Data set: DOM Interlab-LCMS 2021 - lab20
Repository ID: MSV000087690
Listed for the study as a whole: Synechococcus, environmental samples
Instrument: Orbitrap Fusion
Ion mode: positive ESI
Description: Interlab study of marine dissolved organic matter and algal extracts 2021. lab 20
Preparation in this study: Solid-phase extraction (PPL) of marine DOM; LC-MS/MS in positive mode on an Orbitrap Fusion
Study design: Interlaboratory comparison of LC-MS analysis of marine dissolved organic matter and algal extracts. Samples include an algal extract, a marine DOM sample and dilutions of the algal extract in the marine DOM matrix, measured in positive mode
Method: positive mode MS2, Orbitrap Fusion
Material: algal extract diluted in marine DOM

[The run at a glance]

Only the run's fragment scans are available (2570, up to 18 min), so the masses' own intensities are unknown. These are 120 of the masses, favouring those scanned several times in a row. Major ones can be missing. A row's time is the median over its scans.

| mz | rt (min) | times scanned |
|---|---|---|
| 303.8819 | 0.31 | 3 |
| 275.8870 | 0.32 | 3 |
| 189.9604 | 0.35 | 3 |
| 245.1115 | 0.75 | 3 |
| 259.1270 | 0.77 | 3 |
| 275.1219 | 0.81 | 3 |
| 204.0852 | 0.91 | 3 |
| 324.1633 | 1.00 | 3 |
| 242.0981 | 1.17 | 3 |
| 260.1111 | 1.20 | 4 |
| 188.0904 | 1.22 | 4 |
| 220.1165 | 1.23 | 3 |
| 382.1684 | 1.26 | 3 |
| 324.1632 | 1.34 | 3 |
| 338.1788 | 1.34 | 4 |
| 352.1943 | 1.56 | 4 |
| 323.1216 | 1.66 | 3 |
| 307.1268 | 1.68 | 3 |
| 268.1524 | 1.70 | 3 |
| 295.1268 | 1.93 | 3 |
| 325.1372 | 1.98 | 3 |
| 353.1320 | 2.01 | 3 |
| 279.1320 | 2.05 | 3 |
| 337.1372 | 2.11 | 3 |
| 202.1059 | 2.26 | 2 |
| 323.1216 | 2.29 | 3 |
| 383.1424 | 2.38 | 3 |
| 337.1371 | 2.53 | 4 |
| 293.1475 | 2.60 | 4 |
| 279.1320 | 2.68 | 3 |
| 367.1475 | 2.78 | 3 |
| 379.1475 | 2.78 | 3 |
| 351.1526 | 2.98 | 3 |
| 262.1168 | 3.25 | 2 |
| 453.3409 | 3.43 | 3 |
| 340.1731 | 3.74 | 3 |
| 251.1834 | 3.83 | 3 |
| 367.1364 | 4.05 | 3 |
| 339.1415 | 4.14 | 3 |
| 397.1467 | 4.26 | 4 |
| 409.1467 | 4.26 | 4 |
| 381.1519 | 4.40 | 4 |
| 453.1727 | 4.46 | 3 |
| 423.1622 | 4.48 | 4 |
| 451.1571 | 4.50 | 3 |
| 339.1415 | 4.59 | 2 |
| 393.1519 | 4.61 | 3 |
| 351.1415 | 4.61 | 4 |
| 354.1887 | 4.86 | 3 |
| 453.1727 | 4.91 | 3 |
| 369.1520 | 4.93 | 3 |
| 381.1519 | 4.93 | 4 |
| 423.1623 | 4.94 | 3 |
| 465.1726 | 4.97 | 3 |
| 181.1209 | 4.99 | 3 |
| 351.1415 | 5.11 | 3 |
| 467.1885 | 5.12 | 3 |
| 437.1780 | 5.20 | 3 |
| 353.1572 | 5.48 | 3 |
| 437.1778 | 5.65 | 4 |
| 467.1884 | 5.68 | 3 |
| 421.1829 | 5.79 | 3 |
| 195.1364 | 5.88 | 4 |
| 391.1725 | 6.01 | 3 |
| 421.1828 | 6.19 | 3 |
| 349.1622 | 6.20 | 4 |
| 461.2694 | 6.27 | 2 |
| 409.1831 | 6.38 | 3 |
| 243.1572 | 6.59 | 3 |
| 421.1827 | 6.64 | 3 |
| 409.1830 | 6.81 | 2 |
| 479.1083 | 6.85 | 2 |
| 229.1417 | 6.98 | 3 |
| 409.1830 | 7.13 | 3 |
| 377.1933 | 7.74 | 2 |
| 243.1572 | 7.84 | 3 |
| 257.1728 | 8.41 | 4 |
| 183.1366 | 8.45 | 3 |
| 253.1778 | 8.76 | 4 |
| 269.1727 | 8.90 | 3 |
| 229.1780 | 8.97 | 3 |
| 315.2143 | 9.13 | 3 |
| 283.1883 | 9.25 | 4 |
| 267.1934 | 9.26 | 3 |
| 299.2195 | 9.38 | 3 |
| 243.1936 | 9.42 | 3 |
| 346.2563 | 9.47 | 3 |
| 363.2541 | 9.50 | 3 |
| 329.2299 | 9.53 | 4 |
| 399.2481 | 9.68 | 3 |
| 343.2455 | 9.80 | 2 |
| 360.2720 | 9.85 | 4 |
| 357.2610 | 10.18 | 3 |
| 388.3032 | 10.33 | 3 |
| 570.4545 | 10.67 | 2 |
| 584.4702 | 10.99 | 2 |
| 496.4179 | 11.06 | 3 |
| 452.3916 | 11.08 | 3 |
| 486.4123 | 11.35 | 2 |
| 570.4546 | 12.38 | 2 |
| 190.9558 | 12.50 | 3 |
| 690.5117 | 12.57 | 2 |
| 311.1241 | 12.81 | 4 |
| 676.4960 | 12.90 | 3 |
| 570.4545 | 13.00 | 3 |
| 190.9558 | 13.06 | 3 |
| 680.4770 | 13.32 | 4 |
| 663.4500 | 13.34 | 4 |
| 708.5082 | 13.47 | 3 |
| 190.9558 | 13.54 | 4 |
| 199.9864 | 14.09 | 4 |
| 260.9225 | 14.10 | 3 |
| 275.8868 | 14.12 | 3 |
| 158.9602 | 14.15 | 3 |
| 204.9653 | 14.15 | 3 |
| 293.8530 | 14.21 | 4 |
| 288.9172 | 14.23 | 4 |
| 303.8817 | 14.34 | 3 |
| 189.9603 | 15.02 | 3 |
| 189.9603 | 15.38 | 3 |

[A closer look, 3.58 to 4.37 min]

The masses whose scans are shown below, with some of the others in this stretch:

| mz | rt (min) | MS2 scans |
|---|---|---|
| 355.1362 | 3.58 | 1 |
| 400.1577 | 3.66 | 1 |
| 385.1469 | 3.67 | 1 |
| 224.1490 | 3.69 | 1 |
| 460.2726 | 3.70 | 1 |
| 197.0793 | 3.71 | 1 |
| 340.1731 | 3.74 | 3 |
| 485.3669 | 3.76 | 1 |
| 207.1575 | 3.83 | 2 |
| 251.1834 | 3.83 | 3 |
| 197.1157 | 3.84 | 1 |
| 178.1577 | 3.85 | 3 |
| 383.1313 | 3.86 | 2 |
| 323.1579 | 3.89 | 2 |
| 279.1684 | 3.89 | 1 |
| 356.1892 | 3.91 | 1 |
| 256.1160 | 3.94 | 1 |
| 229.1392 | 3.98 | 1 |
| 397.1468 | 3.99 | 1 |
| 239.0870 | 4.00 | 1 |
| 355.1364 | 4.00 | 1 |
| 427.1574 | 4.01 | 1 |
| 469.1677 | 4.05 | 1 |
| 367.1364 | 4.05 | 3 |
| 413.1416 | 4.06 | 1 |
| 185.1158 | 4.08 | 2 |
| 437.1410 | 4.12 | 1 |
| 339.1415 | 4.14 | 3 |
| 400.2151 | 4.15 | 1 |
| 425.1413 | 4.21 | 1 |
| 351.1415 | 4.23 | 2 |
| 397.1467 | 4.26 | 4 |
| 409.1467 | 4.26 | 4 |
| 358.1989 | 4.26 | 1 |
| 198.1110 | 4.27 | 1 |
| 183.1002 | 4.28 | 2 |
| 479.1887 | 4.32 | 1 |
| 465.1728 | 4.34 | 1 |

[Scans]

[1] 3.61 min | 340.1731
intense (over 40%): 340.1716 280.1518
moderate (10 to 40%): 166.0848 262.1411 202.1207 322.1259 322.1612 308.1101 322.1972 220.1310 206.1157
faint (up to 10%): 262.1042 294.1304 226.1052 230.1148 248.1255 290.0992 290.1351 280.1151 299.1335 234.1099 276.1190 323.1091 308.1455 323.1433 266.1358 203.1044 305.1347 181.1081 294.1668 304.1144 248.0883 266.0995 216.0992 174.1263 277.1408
C17H26NO6+; most likely C17H25NO6 as [M+H]+. No structure assigned. Confidence 0.86.
Assigned peaks: 340.1716 precursor; 322.1612 C17H24NO5+ (loss of H2O); 308.1455 C16H22NO5+ (loss of CH4O); 305.1347 C17H21O5+ (loss of H2O + NH3); 294.1668 C16H24NO4+ (loss of CH2O2); 294.1304 C15H20NO5+ (loss of C2H6O); 290.1351 C16H20NO4+; 280.1518 C15H22NO4+ (loss of C2H4O2); 280.1151 C14H18NO5+ (loss of C3H8O); 277.1408 C16H21O4+ (loss of CH5NO2); 266.1358 C14H20NO4+ (loss of C3H6O2); 266.0995 C13H16NO5+ (loss of C4H10O); 262.1411 C15H20NO3+ (loss of C2H6O3); 262.1042 C14H16NO4+; 248.1255 C14H18NO3+ (loss of C3H8O3); 234.1099 C13H16NO3+; 230.1148 C14H16NO2+; 226.1052 C11H16NO4+; 220.1310 C13H18NO2+; 206.1157 C12H16NO2+; 203.1044 C13H15O2+; 202.1207 C13H16NO+; 174.1263 C12H16N+; 166.0848 C9H12NO2+

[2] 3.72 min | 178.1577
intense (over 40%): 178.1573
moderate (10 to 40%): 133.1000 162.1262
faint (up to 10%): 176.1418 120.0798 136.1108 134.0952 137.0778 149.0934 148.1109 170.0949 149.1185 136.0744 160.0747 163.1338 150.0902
C12H20N+; most likely C12H19N as [M+H]+. No structure assigned. Confidence 0.98. Class: Benzene and substituted derivatives.
Possible structures for C12H19N [M+H]+ (probability): 2,6-Diisopropylaniline, CC(C)c1cccc(C(C)C)c1N: 0.31; none of these: 0.69
Assigned peaks: 178.1573 precursor; 162.1262 C11H16N+ (loss of CH4); 148.1109 C10H14N+ (loss of C2H6); 136.1108 C9H14N+ (loss of C3H6); 134.0952 C9H12N+ (loss of C3H8); 133.1000 C10H13+ (loss of C2H7N); 120.0798 C8H10N+ (loss of C4H10)

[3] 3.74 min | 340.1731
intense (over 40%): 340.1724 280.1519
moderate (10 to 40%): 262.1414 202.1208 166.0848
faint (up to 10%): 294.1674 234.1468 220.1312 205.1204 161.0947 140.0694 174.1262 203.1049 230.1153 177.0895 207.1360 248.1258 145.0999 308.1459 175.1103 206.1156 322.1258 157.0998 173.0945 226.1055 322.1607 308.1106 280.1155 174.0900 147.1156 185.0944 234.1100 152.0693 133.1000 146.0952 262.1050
C17H26NO6+; most likely C17H25NO6 as [M+H]+. No structure assigned. Confidence 0.90.
Assigned peaks: 340.1724 precursor; 308.1459 C16H22NO5+ (loss of CH4O); 294.1674 C16H24NO4+ (loss of CH2O2); 280.1519 C15H22NO4+ (loss of C2H4O2); 262.1414 C15H20NO3+ (loss of C2H6O3); 248.1258 C14H18NO3+ (loss of C3H8O3); 234.1468 C14H20NO2+; 230.1153 C14H16NO2+; 220.1312 C13H18NO2+; 207.1360 C13H19O2+; 206.1156 C12H16NO2+; 205.1204 C13H17O2+; 203.1049 C13H15O2+; 202.1208 C13H16NO+; 177.0895 C11H13O2+; 175.1103 C12H15O+; 174.1262 C12H16N+; 166.0848 C9H12NO2+; 161.0947 C11H13O+; 145.0999 C11H13+; 140.0694 C7H10NO2+

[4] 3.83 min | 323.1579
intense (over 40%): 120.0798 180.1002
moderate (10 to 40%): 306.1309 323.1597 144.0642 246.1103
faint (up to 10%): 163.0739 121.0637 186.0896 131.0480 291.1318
C16H23N2O5+; most likely C16H22N2O5 as [M+H]+. No structure assigned. Confidence 0.98. Class: Carboxylic acids and derivatives.
Possible structures for C16H22N2O5 [M+H]+ (probability): COC(=O)C(N)CCC(=O)NC(Cc1ccccc1)C(=O)OC (in silico): 0.19; none of these: 0.81
Assigned peaks: 323.1597 precursor; 306.1309 C16H20NO5+ (loss of NH3); 246.1103 C14H16NO3+ (loss of C2H7NO2); 186.0896 C12H12NO+; 180.1002 C10H14NO2+; 163.0739 C10H11O2+; 144.0642 C6H10NO3+; 131.0480 C9H7O+; 121.0637 C8H9O+; 120.0798 C8H10N+

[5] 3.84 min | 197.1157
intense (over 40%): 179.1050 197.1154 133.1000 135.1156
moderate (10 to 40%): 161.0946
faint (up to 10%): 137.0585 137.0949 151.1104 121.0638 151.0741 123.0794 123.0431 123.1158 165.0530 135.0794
C11H16O3, [M+H]+: Loliolide or an isomer (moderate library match). CC1(C)CC(O)CC2(C)OC(=O)C=C12. Class: Organoheterocyclic compounds / Benzofurans.
Assigned peaks: 197.1154 precursor; 179.1050 C11H15O2+ (loss of H2O); 161.0946 C11H13O+ (loss of 2 H2O); 151.1104 C10H15O+ (loss of CH2O2); 151.0741 C9H11O2+ (loss of C2H6O); 137.0949 C9H13O+ (loss of C2H4O2); 137.0585 C8H9O2+ (loss of C3H8O); 135.1156 C10H15+ (loss of CH2O3); 135.0794 C9H11O+ (loss of C2H6O2); 133.1000 C10H13+ (loss of CH2O2 + H2O); 123.1158 C9H15+ (loss of C2H2O3); 123.0794 C8H11O+ (loss of C3H6O2); 123.0431 C7H7O2+ (loss of C4H10O); 121.0638 C8H9O+ (loss of C3H8O2)

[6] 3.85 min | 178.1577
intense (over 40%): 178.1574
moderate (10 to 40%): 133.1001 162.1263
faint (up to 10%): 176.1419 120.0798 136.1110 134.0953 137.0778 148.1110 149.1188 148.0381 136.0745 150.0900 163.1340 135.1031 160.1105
C12H20N+; most likely C12H19N as [M+H]+. No structure assigned. Confidence 0.98. Class: Benzene and substituted derivatives.
Possible structures for C12H19N [M+H]+ (probability): 2,6-Diisopropylaniline, CC(C)c1cccc(C(C)C)c1N: 0.31; none of these: 0.69
Assigned peaks: 178.1574 precursor; 162.1263 C11H16N+ (loss of CH4); 148.1110 C10H14N+ (loss of C2H6); 136.1110 C9H14N+ (loss of C3H6); 134.0953 C9H12N+ (loss of C3H8); 133.1001 C10H13+ (loss of C2H7N); 120.0798 C8H10N+ (loss of C4H10)

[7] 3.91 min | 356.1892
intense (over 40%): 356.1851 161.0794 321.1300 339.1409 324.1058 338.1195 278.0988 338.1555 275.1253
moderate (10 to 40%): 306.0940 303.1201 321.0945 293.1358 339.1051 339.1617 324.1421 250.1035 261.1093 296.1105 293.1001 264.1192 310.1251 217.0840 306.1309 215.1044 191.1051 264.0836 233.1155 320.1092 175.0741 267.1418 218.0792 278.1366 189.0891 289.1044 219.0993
Neutral losses: NH3 to 339.1617. By mass alone: 161.0794 C7H13O4+.

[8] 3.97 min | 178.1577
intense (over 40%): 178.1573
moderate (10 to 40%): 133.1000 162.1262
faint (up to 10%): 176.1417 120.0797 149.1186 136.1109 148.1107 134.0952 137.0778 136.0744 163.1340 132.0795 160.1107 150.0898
C12H20N+; most likely C12H19N as [M+H]+. No structure assigned. Confidence 0.98. Class: Benzene and substituted derivatives.
Possible structures for C12H19N [M+H]+ (probability): 2,6-Diisopropylaniline, CC(C)c1cccc(C(C)C)c1N: 0.31; none of these: 0.69
Assigned peaks: 178.1573 precursor; 162.1262 C11H16N+ (loss of CH4); 149.1186 C10H15N+•; 148.1107 C10H14N+ (loss of C2H6); 136.1109 C9H14N+ (loss of C3H6); 134.0952 C9H12N+ (loss of C3H8); 133.1000 C10H13+ (loss of C2H7N); 120.0797 C8H10N+ (loss of C4H10)

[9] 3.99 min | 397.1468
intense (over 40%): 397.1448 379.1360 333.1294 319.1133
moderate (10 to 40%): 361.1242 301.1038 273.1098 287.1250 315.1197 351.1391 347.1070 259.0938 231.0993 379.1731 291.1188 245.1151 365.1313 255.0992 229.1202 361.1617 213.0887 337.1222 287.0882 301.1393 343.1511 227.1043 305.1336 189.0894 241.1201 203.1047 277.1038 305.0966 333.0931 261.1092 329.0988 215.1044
C19H25O9+; most likely C19H24O9 as [M+H]+. No structure assigned. Confidence 0.91.
Assigned peaks: 397.1448 precursor; 379.1360 C19H23O8+ (loss of H2O); 361.1242 C19H21O7+ (loss of 2 H2O); 333.1294 C18H21O6+ (loss of CH2O2 + H2O); 333.0931 C17H17O7+; 329.0988 C18H17O6+; 315.1197 C18H19O5+; 301.1038 C17H17O5+; 287.1250 C17H19O4+; 287.0882 C16H15O5+; 277.1038 C15H17O5+; 273.1098 C16H17O4+; 261.1092 C15H17O4+; 259.0938 C15H15O4+; 255.0992 C16H15O3+; 245.1151 C15H17O3+; 241.1201 C16H17O2+; 231.0993 C14H15O3+; 229.1202 C15H17O2+; 227.1043 C15H15O2+; 215.1044 C14H15O2+; 213.0887 C14H13O2+; 203.1047 C13H15O2+; 189.0894 C12H13O2+

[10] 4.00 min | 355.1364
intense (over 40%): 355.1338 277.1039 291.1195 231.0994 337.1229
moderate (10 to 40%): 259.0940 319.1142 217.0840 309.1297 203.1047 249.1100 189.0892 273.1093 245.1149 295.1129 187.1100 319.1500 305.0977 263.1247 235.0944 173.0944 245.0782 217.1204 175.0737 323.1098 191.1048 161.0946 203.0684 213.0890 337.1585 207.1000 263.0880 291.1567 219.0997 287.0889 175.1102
C17H23O8+; most likely C17H22O8 as [M+H]+. No structure assigned. Confidence 0.96.
Assigned peaks: 355.1338 precursor; 323.1098 C16H19O7+ (loss of CH4O); 319.1142 C17H19O6+ (loss of 2 H2O); 309.1297 C16H21O6+ (loss of CH2O2); 291.1195 C16H19O5+ (loss of CH2O2 + H2O); 287.0889 C16H15O5+; 277.1039 C15H17O5+ (loss of C2H6O3); 273.1093 C16H17O4+; 263.1247 C15H19O4+ (loss of C2H4O4); 259.0940 C15H15O4+; 249.1100 C14H17O4+; 245.1149 C15H17O3+; 245.0782 C14H13O4+; 235.0944 C13H15O4+; 231.0994 C14H15O3+; 219.0997 C13H15O3+; 217.1204 C14H17O2+; 217.0840 C13H13O3+; 213.0890 C14H13O2+; 207.1000 C12H15O3+; 203.1047 C13H15O2+; 203.0684 C12H11O3+; 191.1048 C12H15O2+; 189.0892 C12H13O2+; 187.1100 C13H15O+; 175.1102 C12H15O+; 175.0737 C11H11O2+; 173.0944 C12H13O+; 161.0946 C11H13O+

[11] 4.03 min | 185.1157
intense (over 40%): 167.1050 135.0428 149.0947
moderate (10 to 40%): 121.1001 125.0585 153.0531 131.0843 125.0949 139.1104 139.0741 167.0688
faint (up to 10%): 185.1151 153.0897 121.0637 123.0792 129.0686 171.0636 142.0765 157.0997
C10H17O3+; most likely C10H16O3 as [M+H]+. No structure assigned. Confidence 0.87.
Assigned peaks: 185.1151 precursor; 167.1050 C10H15O2+ (loss of H2O); 153.0897 C9H13O2+ (loss of CH4O); 149.0947 C10H13O+ (loss of 2 H2O); 139.1104 C9H15O+ (loss of CH2O2); 139.0741 C8H11O2+ (loss of C2H6O); 131.0843 C10H11+ (loss of 3 H2O); 125.0949 C8H13O+ (loss of C2H4O2); 125.0585 C7H9O2+ (loss of C3H8O); 123.0792 C8H11O+ (loss of C2H6O2); 121.1001 C9H13+ (loss of CH2O2 + H2O); 121.0637 C8H9O+

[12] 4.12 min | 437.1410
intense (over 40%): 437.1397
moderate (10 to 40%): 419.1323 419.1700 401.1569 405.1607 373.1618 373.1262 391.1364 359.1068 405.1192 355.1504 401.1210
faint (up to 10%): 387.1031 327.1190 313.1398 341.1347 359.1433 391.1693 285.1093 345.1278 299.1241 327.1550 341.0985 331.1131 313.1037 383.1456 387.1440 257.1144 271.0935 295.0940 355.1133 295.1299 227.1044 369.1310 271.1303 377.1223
C21H25O10+; most likely C21H24O10 as [M+H]+. No structure assigned.

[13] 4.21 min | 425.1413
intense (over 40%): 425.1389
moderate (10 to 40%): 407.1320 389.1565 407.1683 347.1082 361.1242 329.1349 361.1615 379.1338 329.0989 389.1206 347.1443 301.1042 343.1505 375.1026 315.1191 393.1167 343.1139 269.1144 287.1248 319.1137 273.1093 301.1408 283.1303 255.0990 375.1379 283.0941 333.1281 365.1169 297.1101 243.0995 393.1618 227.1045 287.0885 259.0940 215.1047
C20H25O10+; most likely C20H24O10 as [M+H]+. No structure assigned. Confidence 0.84.
Assigned peaks: 425.1389 precursor; 389.1206 C20H21O8+ (loss of 2 H2O); 361.1242 C19H21O7+ (loss of CH2O2 + H2O); 343.1139 C19H19O6+; 329.1349 C19H21O5+ (loss of CH4O5); 329.0989 C18H17O6+; 319.1137 C17H19O6+; 315.1191 C18H19O5+; 301.1408 C18H21O4+; 301.1042 C17H17O5+; 297.1101 C18H17O4+; 287.1248 C17H19O4+; 287.0885 C16H15O5+; 283.1303 C18H19O3+; 283.0941 C17H15O4+; 273.1093 C16H17O4+; 269.1144 C17H17O3+; 259.0940 C15H15O4+; 255.0990 C16H15O3+; 243.0995 C15H15O3+; 227.1045 C15H15O2+; 215.1047 C14H15O2+

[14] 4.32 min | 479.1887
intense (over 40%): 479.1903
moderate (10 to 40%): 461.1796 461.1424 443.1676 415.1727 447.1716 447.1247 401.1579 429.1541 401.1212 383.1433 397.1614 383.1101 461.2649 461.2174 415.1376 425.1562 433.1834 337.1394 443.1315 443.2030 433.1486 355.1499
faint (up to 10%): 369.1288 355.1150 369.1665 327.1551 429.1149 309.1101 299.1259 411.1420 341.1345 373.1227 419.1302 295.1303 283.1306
Neutral losses: 2 H2O to 443.1676, CH2O2 to 433.1834, 3 H2O to 425.1562, CH2O2 + H2O to 415.1727.

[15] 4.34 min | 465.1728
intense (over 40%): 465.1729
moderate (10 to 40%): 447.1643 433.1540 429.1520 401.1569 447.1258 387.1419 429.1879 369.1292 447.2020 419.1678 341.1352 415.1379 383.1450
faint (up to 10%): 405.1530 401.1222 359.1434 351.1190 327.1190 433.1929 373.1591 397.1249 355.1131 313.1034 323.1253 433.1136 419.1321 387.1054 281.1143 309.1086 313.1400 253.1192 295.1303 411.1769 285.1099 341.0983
Neutral losses: 2 H2O to 429.1520, CH2O2 to 419.1678, CH2O2 + H2O to 401.1569, C6H12O6 to 285.1099.

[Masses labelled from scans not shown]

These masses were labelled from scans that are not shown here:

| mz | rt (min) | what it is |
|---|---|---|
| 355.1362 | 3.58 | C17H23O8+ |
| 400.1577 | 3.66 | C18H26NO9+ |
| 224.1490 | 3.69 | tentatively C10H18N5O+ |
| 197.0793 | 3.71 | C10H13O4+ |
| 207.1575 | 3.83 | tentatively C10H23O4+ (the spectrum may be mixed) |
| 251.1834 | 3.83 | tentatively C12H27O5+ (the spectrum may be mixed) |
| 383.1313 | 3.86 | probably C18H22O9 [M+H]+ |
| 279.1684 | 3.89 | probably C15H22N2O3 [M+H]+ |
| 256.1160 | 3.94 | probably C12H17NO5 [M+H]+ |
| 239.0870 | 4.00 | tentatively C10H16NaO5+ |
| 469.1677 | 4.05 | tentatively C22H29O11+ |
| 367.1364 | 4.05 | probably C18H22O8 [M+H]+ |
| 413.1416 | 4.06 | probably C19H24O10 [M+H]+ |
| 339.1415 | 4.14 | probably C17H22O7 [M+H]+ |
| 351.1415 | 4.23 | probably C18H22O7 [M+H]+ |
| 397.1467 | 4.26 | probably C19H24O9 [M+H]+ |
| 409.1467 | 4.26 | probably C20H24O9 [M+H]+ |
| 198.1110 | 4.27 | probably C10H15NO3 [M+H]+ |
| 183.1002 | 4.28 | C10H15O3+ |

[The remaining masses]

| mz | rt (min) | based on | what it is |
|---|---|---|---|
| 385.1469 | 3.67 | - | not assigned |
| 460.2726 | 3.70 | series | likely a PEG-type polymer or detergent, one of a series 44.026 Da apart in neutral mass |
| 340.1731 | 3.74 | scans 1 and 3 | probably C17H25NO6 [M+H]+ |
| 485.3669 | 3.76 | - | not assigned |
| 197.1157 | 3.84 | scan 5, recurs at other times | tentatively Loliolide or an isomer, C11H16O3 [M+H]+ (perhaps background, or a peak's tail) |
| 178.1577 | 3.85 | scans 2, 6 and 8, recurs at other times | probably C12H19N [M+H]+ (perhaps background, or a peak's tail) |
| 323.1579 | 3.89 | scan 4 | probably C16H22N2O5 [M+H]+ |
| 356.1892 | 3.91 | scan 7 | not assigned |
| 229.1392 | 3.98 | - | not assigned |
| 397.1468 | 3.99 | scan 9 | probably C19H24O9 [M+H]+ |
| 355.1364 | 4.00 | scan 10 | probably C17H22O8 [M+H]+ |
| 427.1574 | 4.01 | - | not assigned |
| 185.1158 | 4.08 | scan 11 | probably C10H16O3 [M+H]+ |
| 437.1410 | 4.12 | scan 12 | probably C21H24O10 [M+H]+ |
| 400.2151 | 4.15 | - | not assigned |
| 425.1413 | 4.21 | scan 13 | probably C20H24O10 [M+H]+ |
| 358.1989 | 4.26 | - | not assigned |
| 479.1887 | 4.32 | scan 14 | not assigned |
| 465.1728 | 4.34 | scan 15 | not assigned |